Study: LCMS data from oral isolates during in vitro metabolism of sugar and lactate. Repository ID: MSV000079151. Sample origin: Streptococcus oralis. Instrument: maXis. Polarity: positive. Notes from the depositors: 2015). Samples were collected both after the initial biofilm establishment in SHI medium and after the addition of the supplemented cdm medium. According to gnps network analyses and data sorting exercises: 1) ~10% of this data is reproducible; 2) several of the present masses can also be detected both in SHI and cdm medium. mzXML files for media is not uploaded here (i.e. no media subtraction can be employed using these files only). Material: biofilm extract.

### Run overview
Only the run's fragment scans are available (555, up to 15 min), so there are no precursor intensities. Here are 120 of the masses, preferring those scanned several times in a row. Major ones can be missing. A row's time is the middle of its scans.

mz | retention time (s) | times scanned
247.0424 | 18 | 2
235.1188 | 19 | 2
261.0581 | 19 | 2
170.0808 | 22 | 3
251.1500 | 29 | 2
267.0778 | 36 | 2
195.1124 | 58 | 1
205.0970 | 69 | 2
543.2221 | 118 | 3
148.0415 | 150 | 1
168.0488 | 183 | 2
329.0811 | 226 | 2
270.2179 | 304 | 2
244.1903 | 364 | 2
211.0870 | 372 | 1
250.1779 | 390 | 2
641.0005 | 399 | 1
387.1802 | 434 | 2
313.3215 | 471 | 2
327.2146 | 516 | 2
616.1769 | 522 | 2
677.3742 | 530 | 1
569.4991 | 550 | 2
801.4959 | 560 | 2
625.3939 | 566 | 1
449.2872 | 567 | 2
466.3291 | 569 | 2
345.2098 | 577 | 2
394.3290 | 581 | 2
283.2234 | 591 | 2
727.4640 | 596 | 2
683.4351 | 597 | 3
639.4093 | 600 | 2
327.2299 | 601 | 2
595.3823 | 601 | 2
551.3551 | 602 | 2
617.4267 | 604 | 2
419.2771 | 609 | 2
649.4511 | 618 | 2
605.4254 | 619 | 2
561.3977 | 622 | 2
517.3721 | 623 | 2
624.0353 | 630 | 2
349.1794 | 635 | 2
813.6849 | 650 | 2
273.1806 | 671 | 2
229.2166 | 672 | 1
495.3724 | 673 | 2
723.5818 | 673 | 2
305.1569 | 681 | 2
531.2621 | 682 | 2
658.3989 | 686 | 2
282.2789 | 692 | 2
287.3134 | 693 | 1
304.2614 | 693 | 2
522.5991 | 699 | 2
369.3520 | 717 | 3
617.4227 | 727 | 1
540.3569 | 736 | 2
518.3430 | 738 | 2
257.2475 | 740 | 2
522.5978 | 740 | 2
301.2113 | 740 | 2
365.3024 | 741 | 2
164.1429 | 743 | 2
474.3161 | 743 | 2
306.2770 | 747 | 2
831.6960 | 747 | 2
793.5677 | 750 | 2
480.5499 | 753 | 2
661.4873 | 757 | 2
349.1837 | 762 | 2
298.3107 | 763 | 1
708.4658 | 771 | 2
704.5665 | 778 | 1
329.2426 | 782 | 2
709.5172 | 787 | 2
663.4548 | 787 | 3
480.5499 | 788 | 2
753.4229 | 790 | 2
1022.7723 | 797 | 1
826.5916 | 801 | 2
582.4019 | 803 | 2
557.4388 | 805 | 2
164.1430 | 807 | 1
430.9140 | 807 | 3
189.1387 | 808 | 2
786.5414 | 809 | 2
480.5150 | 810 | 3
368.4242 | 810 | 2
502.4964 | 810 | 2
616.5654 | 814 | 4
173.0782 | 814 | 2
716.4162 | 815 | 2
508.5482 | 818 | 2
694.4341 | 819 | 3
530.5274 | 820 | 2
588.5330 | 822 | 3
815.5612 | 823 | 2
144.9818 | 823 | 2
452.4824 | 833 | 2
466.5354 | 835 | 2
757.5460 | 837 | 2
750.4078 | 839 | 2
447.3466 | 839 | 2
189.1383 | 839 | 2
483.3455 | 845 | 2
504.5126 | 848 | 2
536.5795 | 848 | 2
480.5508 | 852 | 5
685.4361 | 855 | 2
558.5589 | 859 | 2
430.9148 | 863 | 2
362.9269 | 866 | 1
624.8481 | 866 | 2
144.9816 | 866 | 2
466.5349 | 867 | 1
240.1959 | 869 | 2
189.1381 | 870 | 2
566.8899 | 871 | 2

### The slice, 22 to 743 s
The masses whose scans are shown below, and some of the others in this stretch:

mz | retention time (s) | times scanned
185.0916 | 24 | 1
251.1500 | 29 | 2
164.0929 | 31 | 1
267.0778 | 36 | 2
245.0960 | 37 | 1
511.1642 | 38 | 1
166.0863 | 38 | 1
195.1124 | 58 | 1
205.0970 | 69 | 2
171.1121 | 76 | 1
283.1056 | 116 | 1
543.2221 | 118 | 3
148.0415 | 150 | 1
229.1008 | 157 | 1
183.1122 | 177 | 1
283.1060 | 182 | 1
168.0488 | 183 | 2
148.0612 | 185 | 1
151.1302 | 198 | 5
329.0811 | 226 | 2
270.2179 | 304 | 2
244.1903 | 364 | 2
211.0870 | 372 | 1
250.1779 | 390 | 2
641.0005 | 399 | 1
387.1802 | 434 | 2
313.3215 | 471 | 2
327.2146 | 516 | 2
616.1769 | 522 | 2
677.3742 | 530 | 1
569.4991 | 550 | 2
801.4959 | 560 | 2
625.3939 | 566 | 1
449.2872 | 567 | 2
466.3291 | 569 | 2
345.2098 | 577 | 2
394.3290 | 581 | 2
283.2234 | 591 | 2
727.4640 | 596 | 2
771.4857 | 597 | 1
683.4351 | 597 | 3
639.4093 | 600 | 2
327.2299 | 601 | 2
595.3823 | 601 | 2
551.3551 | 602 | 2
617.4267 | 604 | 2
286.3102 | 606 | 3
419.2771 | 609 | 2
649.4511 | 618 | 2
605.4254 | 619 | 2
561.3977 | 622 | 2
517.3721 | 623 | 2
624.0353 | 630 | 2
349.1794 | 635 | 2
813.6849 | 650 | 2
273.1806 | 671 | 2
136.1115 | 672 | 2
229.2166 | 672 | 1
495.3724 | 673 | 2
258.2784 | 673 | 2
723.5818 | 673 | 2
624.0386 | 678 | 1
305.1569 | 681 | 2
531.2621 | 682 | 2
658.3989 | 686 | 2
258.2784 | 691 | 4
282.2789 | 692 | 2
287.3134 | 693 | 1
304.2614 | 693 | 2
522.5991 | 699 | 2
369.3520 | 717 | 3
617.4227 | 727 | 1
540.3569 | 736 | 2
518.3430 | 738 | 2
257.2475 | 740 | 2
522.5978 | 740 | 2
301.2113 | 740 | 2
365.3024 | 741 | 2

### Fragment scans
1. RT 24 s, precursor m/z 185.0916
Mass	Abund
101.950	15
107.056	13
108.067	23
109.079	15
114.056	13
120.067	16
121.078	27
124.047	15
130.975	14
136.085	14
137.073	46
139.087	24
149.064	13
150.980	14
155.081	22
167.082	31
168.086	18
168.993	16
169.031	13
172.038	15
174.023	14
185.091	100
Composition C8H13N2O3+; not identified further. A better scan would help confirm this.

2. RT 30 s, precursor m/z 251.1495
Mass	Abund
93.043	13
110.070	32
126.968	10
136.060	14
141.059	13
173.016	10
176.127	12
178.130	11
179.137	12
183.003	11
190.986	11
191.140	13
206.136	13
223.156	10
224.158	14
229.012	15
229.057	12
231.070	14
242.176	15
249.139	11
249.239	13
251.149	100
Ion formula probably C12H19N4O2+. A better scan would help confirm this.

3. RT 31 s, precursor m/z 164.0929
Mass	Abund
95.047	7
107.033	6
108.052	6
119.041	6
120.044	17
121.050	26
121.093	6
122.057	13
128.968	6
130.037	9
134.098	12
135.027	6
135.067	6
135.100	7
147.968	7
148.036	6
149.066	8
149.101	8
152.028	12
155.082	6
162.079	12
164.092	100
[M+H]+ of C7H9N5; best candidate, uncertain: 6-dimethylaminopurine, CN(C)c1ncnc2nc[nH]c12.

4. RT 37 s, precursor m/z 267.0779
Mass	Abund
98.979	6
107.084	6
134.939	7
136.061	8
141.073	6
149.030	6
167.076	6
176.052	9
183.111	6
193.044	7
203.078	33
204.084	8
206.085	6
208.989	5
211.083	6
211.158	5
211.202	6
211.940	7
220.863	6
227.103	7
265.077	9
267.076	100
Ion formula probably C10H16N2NaO3S+. A better scan would help confirm this.
Annotated peaks:
  m/z 141.073 C8H13S+
  m/z 149.030 C5H6N2NaO2+
  m/z 193.044 C9H9N2OS+
  m/z 203.078 C9H12N2NaO2+ (loss of CH4OS)
  m/z 267.076 C10H16N2NaO3S+ precursor
Structure candidates for C10H16N2O3S [M+Na]+, most likely first:
  Cyclo(L-Pro-OMet), C[S+]([O-])CCC1NC(=O)C2CCCN2C1=O (26%)
  not listed (74%)

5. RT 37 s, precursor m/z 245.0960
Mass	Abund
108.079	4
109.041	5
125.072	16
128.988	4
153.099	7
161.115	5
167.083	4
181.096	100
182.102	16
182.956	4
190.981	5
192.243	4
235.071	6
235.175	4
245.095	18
Ion formula probably C13H13N2O3+. A better scan would help confirm this.

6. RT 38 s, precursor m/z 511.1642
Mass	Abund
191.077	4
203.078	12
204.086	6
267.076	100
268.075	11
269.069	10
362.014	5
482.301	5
Ion formula probably C20H32N4NaO6S2+.

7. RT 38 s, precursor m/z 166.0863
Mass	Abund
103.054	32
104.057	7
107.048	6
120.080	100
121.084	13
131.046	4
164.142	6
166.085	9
Likely formula C9H11NO2 ([M+H]+, ion C9H12NO2+). A better scan would help confirm this.
Annotated peaks:
  m/z 103.054 C8H7+ (loss of CH5NO2)
  m/z 107.048 C7H7O+ (loss of C2H5NO)
  m/z 120.080 C8H10N+ (loss of CH2O2)
  m/z 166.085 C9H12NO2+ precursor
Structure candidates, most likely first:
  Phenylalanine, NC(Cc1ccccc1)C(=O)O as [M+H]+ (9%)
  Cinnamic acid, O=C(O)C=Cc1ccccc1 as [M+NH4]+ (5%)
  not listed (86%)

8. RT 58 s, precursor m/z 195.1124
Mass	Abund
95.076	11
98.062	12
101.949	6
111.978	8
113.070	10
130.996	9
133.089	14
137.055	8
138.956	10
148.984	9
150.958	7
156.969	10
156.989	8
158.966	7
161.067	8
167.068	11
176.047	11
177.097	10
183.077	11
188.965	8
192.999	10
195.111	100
Ion formula probably C10H15N2O2+. A better scan would help confirm this.

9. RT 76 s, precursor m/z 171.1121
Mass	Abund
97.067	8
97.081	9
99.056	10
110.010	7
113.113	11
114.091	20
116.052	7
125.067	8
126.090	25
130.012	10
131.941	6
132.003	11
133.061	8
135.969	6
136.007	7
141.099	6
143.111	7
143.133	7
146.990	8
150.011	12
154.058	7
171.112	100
Composition C8H15N2O2+; not identified further. A better scan would help confirm this.

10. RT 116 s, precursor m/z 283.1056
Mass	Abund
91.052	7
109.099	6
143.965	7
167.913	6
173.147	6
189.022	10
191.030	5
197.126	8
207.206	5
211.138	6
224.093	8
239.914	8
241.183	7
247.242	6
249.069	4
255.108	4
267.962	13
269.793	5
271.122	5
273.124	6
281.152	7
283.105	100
Ion formula probably C14H16N2NaO3+. This ion alone may not settle the call.

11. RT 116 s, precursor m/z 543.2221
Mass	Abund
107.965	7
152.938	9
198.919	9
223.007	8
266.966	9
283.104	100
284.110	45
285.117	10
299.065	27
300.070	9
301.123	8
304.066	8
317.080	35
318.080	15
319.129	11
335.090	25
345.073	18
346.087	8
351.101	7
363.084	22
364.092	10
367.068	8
Composition C28H32N4NaO6+; not identified further. A better scan would help confirm this.
Annotated peaks:
  m/z 223.007 C5H4N4NaO5+

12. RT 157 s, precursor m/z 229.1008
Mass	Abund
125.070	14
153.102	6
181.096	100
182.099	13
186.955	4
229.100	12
Tentatively cyclo(methionylpropyl), CSCCC1NC(=O)C2CCCN2C1=O or a related isomer (C10H16N2O2S, [M+H]+).
Annotated peaks:
  m/z 125.070 C6H9N2O+
  m/z 153.102 C8H13N2O+ (loss of C2H4OS)
  m/z 181.096 C9H13N2O2+ (loss of CH4S)
  m/z 229.100 C10H17N2O2S+ precursor

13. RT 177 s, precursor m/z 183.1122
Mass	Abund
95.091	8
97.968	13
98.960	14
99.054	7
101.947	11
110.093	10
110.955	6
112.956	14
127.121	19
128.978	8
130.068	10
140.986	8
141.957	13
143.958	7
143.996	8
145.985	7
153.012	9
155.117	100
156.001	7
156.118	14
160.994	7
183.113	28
Likely formula C9H14N2O2 ([M+H]+, ion C9H15N2O2+). A better scan would help confirm this.
Annotated peaks:
  m/z 99.054 C4H7N2O+ (loss of C5H8O)
  m/z 127.121 C7H15N2+ (loss of C2O2)
  m/z 155.117 C8H15N2O+ (loss of CO)
  m/z 183.113 C9H15N2O2+ precursor

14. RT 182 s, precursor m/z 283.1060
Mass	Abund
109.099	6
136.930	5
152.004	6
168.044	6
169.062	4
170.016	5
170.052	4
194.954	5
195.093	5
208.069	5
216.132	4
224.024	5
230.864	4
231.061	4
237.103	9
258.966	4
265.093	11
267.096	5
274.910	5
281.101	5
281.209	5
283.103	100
Ion formula probably C16H15N2O3+. A better scan would help confirm this.

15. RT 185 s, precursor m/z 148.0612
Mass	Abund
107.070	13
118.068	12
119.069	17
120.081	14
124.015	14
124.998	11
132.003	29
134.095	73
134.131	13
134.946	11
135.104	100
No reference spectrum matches. No confident formula.

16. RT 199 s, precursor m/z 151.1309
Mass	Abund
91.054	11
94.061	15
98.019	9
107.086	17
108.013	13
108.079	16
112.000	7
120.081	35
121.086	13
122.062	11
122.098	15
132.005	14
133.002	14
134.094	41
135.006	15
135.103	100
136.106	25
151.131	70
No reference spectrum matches. No confident formula.

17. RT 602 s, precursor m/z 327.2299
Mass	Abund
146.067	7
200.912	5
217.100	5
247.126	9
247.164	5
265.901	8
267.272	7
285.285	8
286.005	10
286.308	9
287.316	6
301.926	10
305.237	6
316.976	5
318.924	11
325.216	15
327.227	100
Composition C20H32NaO2+; not identified further. This ion alone may not settle the call.

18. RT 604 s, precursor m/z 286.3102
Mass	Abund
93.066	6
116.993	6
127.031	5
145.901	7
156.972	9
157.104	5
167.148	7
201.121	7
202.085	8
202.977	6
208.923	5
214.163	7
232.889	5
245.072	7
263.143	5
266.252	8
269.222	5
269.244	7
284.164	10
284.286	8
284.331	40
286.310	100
Ion formula probably C18H40NO+. A better scan would help confirm this.

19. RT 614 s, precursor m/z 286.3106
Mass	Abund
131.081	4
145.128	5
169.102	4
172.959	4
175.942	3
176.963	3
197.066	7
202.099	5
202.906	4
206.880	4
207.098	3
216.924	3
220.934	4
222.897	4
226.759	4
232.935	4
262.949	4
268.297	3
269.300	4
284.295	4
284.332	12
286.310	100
Ion formula probably C18H40NO+. A better scan would help confirm this.

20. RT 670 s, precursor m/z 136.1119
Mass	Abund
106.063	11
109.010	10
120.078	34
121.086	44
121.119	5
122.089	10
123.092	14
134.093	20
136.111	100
Ion formula probably C9H14N+. A better scan would help confirm this. Some main peaks are unassigned, so the spectrum may be mixed.

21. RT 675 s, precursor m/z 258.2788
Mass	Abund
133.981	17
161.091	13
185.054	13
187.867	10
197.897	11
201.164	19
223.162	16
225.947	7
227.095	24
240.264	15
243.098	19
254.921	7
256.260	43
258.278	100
Ion formula probably C16H36NO+. A better scan would help confirm this. Some main peaks are unassigned, so the spectrum may be mixed.

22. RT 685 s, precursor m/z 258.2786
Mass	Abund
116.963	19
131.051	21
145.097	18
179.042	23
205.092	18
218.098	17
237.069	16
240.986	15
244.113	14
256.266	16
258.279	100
Ion formula probably C16H36NO+. A better scan would help confirm this. Some main peaks are unassigned, so the spectrum may be mixed.

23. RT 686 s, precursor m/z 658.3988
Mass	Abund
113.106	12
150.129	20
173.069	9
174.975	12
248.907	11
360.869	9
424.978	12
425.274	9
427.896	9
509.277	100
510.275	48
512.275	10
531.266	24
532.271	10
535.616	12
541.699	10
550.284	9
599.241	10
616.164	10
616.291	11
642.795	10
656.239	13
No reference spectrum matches. No confident formula. By mass alone: 150.129 C10H16N+, 113.106 C6H13N2+.

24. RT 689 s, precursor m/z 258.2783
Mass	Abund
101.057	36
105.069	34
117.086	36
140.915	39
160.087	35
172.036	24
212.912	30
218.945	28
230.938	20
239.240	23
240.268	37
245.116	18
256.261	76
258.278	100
Ion formula probably C16H36NO+. A better scan would help confirm this.

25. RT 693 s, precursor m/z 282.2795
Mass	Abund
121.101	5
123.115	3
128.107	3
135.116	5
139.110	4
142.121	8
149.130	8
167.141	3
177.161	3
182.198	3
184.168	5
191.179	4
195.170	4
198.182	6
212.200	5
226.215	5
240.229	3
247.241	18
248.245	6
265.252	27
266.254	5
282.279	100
Likely the lipid FA 18:1 amide (C18H35NO, [M+H]+).
Annotated peaks:
  m/z 121.101 C9H13+
  m/z 123.115 C9H15+
  m/z 128.107 C7H14NO+
  m/z 135.116 C10H15+
  m/z 139.110 C9H15O+
  m/z 142.121 C8H16NO+
  m/z 167.141 C11H19O+
  m/z 184.168 C11H22NO+ (loss of C7H14)
  m/z 198.182 C12H24NO+ (loss of C6H12)
  m/z 212.200 C13H26NO+ (loss of C5H10)
  m/z 226.215 C14H28NO+ (loss of C4H8)
  m/z 247.241 C18H31+ (loss of H2O + NH3)
  m/z 265.252 C18H33O+ (loss of NH3)
  m/z 282.279 C18H36NO+ precursor

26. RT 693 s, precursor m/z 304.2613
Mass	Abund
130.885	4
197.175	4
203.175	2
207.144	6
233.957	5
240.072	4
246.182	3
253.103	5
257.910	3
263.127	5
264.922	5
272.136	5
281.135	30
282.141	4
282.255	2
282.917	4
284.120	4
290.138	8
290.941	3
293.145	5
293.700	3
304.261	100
Appears at about the same time as scan 25, and the two masses fit one molecule, C18H35NO, as [M+H]+ there and [M+Na]+ here. So this ion is probably C18H35NNaO+.

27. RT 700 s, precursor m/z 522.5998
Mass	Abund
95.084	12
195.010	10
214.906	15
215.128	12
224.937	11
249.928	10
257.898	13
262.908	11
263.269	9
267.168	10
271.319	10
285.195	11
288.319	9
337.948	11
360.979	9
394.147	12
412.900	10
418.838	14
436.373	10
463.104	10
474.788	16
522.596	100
Ion formula probably C36H76N+. A better scan would help confirm this. Some main peaks are unassigned, so the spectrum may be mixed.

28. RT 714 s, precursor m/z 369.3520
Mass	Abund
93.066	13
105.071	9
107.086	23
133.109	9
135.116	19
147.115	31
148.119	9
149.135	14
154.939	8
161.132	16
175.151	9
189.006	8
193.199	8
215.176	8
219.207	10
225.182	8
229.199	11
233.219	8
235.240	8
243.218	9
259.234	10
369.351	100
Ion formula probably C27H45+.

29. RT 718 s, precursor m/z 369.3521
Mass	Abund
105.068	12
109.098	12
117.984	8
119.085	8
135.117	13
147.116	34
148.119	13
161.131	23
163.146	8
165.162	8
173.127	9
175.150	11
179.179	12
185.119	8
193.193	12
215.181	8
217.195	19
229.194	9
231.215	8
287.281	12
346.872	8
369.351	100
Ion formula probably C27H45+.
Annotated peaks:
  m/z 105.068 C8H9+
  m/z 119.085 C9H11+
  m/z 135.117 C10H15+
  m/z 147.116 C11H15+
  m/z 161.131 C12H17+
  m/z 163.146 C12H19+
  m/z 165.162 C12H21+
  m/z 179.179 C13H23+
  m/z 193.193 C14H25+
  m/z 215.181 C16H23+
  m/z 217.195 C16H25+
  m/z 229.194 C17H25+
  m/z 369.351 C27H45+ precursor

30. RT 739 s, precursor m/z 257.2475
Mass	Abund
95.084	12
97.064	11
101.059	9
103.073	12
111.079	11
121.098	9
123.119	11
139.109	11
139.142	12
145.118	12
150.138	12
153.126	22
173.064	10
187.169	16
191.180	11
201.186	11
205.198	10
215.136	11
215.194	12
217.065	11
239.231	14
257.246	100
Ion formula probably C16H33O2+.

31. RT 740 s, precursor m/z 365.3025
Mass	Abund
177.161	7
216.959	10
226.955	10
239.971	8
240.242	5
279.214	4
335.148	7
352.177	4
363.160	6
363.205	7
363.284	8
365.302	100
Ion formula probably C21H42NaO3+. This ion alone may not settle the call.

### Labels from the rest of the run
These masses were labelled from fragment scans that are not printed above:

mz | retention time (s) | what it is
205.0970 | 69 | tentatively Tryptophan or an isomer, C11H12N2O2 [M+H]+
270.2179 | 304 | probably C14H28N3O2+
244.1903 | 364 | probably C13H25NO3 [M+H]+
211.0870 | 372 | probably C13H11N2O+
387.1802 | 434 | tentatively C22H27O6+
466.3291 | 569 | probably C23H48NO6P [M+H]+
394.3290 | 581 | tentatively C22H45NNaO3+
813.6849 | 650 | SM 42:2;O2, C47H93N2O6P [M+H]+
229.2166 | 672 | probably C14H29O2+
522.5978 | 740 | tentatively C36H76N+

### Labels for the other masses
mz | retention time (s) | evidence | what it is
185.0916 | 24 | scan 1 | probably C8H13N2O3+
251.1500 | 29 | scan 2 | tentatively C12H19N4O2+
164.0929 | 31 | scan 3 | tentatively 6-dimethylaminopurine, C7H9N5 [M+H]+
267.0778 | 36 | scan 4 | tentatively C10H16N2NaO3S+
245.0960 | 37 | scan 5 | tentatively C13H13N2O3+
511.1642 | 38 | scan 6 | tentatively C20H32N4NaO6S2+
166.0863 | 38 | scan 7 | probably C9H11NO2 [M+H]+
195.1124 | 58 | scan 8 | tentatively C10H15N2O2+
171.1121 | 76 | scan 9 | probably C8H15N2O2+
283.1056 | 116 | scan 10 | tentatively C14H16N2NaO3+
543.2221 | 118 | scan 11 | probably C28H32N4NaO6+
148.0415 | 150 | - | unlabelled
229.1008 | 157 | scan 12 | tentatively cyclo(methionylpropyl) or an isomer, C10H16N2O2S [M+H]+
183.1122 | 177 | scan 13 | probably C9H14N2O2 [M+H]+
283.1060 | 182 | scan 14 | tentatively C16H15N2O3+
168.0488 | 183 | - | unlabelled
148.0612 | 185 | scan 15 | unlabelled
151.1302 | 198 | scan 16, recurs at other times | unlabelled (perhaps background, or a peak's tail)
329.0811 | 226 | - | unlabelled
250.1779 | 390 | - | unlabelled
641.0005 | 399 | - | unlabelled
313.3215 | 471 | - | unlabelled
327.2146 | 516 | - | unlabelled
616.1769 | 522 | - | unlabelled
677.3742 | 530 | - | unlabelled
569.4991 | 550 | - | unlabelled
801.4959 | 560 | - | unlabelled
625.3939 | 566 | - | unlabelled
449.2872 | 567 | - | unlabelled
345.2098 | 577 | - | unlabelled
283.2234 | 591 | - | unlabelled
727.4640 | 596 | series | probably a PEG-type polymer or detergent, one of a series 44.026 Da apart in neutral mass
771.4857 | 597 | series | probably a PEG-type polymer or detergent, one of a series 44.026 Da apart in neutral mass
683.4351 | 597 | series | probably a PEG-type polymer or detergent, one of a series 44.026 Da apart in neutral mass
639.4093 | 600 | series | probably a PEG-type polymer or detergent, one of a series 44.026 Da apart in neutral mass
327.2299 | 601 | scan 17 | probably C20H32NaO2+
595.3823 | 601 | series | probably a PEG-type polymer or detergent, one of a series 44.026 Da apart in neutral mass
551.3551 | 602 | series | probably a PEG-type polymer or detergent, one of a series 44.026 Da apart in neutral mass
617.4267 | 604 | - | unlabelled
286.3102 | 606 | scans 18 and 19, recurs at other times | tentatively C18H40NO+ (perhaps background, or a peak's tail)
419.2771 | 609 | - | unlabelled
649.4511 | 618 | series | probably a PEG-type polymer or detergent, one of a series 44.026 Da apart in neutral mass
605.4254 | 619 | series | probably a PEG-type polymer or detergent, one of a series 44.026 Da apart in neutral mass
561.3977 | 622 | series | probably a PEG-type polymer or detergent, one of a series 44.026 Da apart in neutral mass
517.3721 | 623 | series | probably a PEG-type polymer or detergent, one of a series 44.026 Da apart in neutral mass
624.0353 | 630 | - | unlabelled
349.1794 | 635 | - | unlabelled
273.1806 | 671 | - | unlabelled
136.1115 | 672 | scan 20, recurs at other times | tentatively C9H14N+ (the spectrum may be mixed) (perhaps background, or a peak's tail)
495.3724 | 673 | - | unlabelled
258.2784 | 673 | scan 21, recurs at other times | tentatively C16H36NO+ (the spectrum may be mixed) (perhaps background, or a peak's tail)
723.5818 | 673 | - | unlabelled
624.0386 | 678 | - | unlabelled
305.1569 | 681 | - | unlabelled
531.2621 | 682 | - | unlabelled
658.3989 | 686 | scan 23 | unlabelled
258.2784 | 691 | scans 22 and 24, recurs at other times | tentatively C16H36NO+ (the spectrum may be mixed) (perhaps background, or a peak's tail)
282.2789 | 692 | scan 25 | likely FA 18:1 amide, C18H35NO [M+H]+, usually a lab contaminant
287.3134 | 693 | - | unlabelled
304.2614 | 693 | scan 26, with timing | probably [M+Na]+ of the molecule that gives 282.2789 (likely FA 18:1 amide), usually a lab contaminant
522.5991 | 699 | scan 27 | tentatively C36H76N+ (the spectrum may be mixed)
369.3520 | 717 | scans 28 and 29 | tentatively C27H45+
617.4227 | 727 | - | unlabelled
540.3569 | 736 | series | probably a PEG-type polymer or detergent, one of a series 44.026 Da apart in neutral mass
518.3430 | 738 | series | probably a PEG-type polymer or detergent, one of a series 44.026 Da apart in neutral mass
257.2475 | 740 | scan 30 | tentatively C16H33O2+
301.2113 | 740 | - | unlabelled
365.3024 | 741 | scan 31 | tentatively C21H42NaO3+

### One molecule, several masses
- At 692 s, 2 masses probably come from one molecule, likely FA 18:1 amide (C18H35NO), usually a lab contaminant: 282.2789 [M+H]+ and 304.2614 [M+Na]+.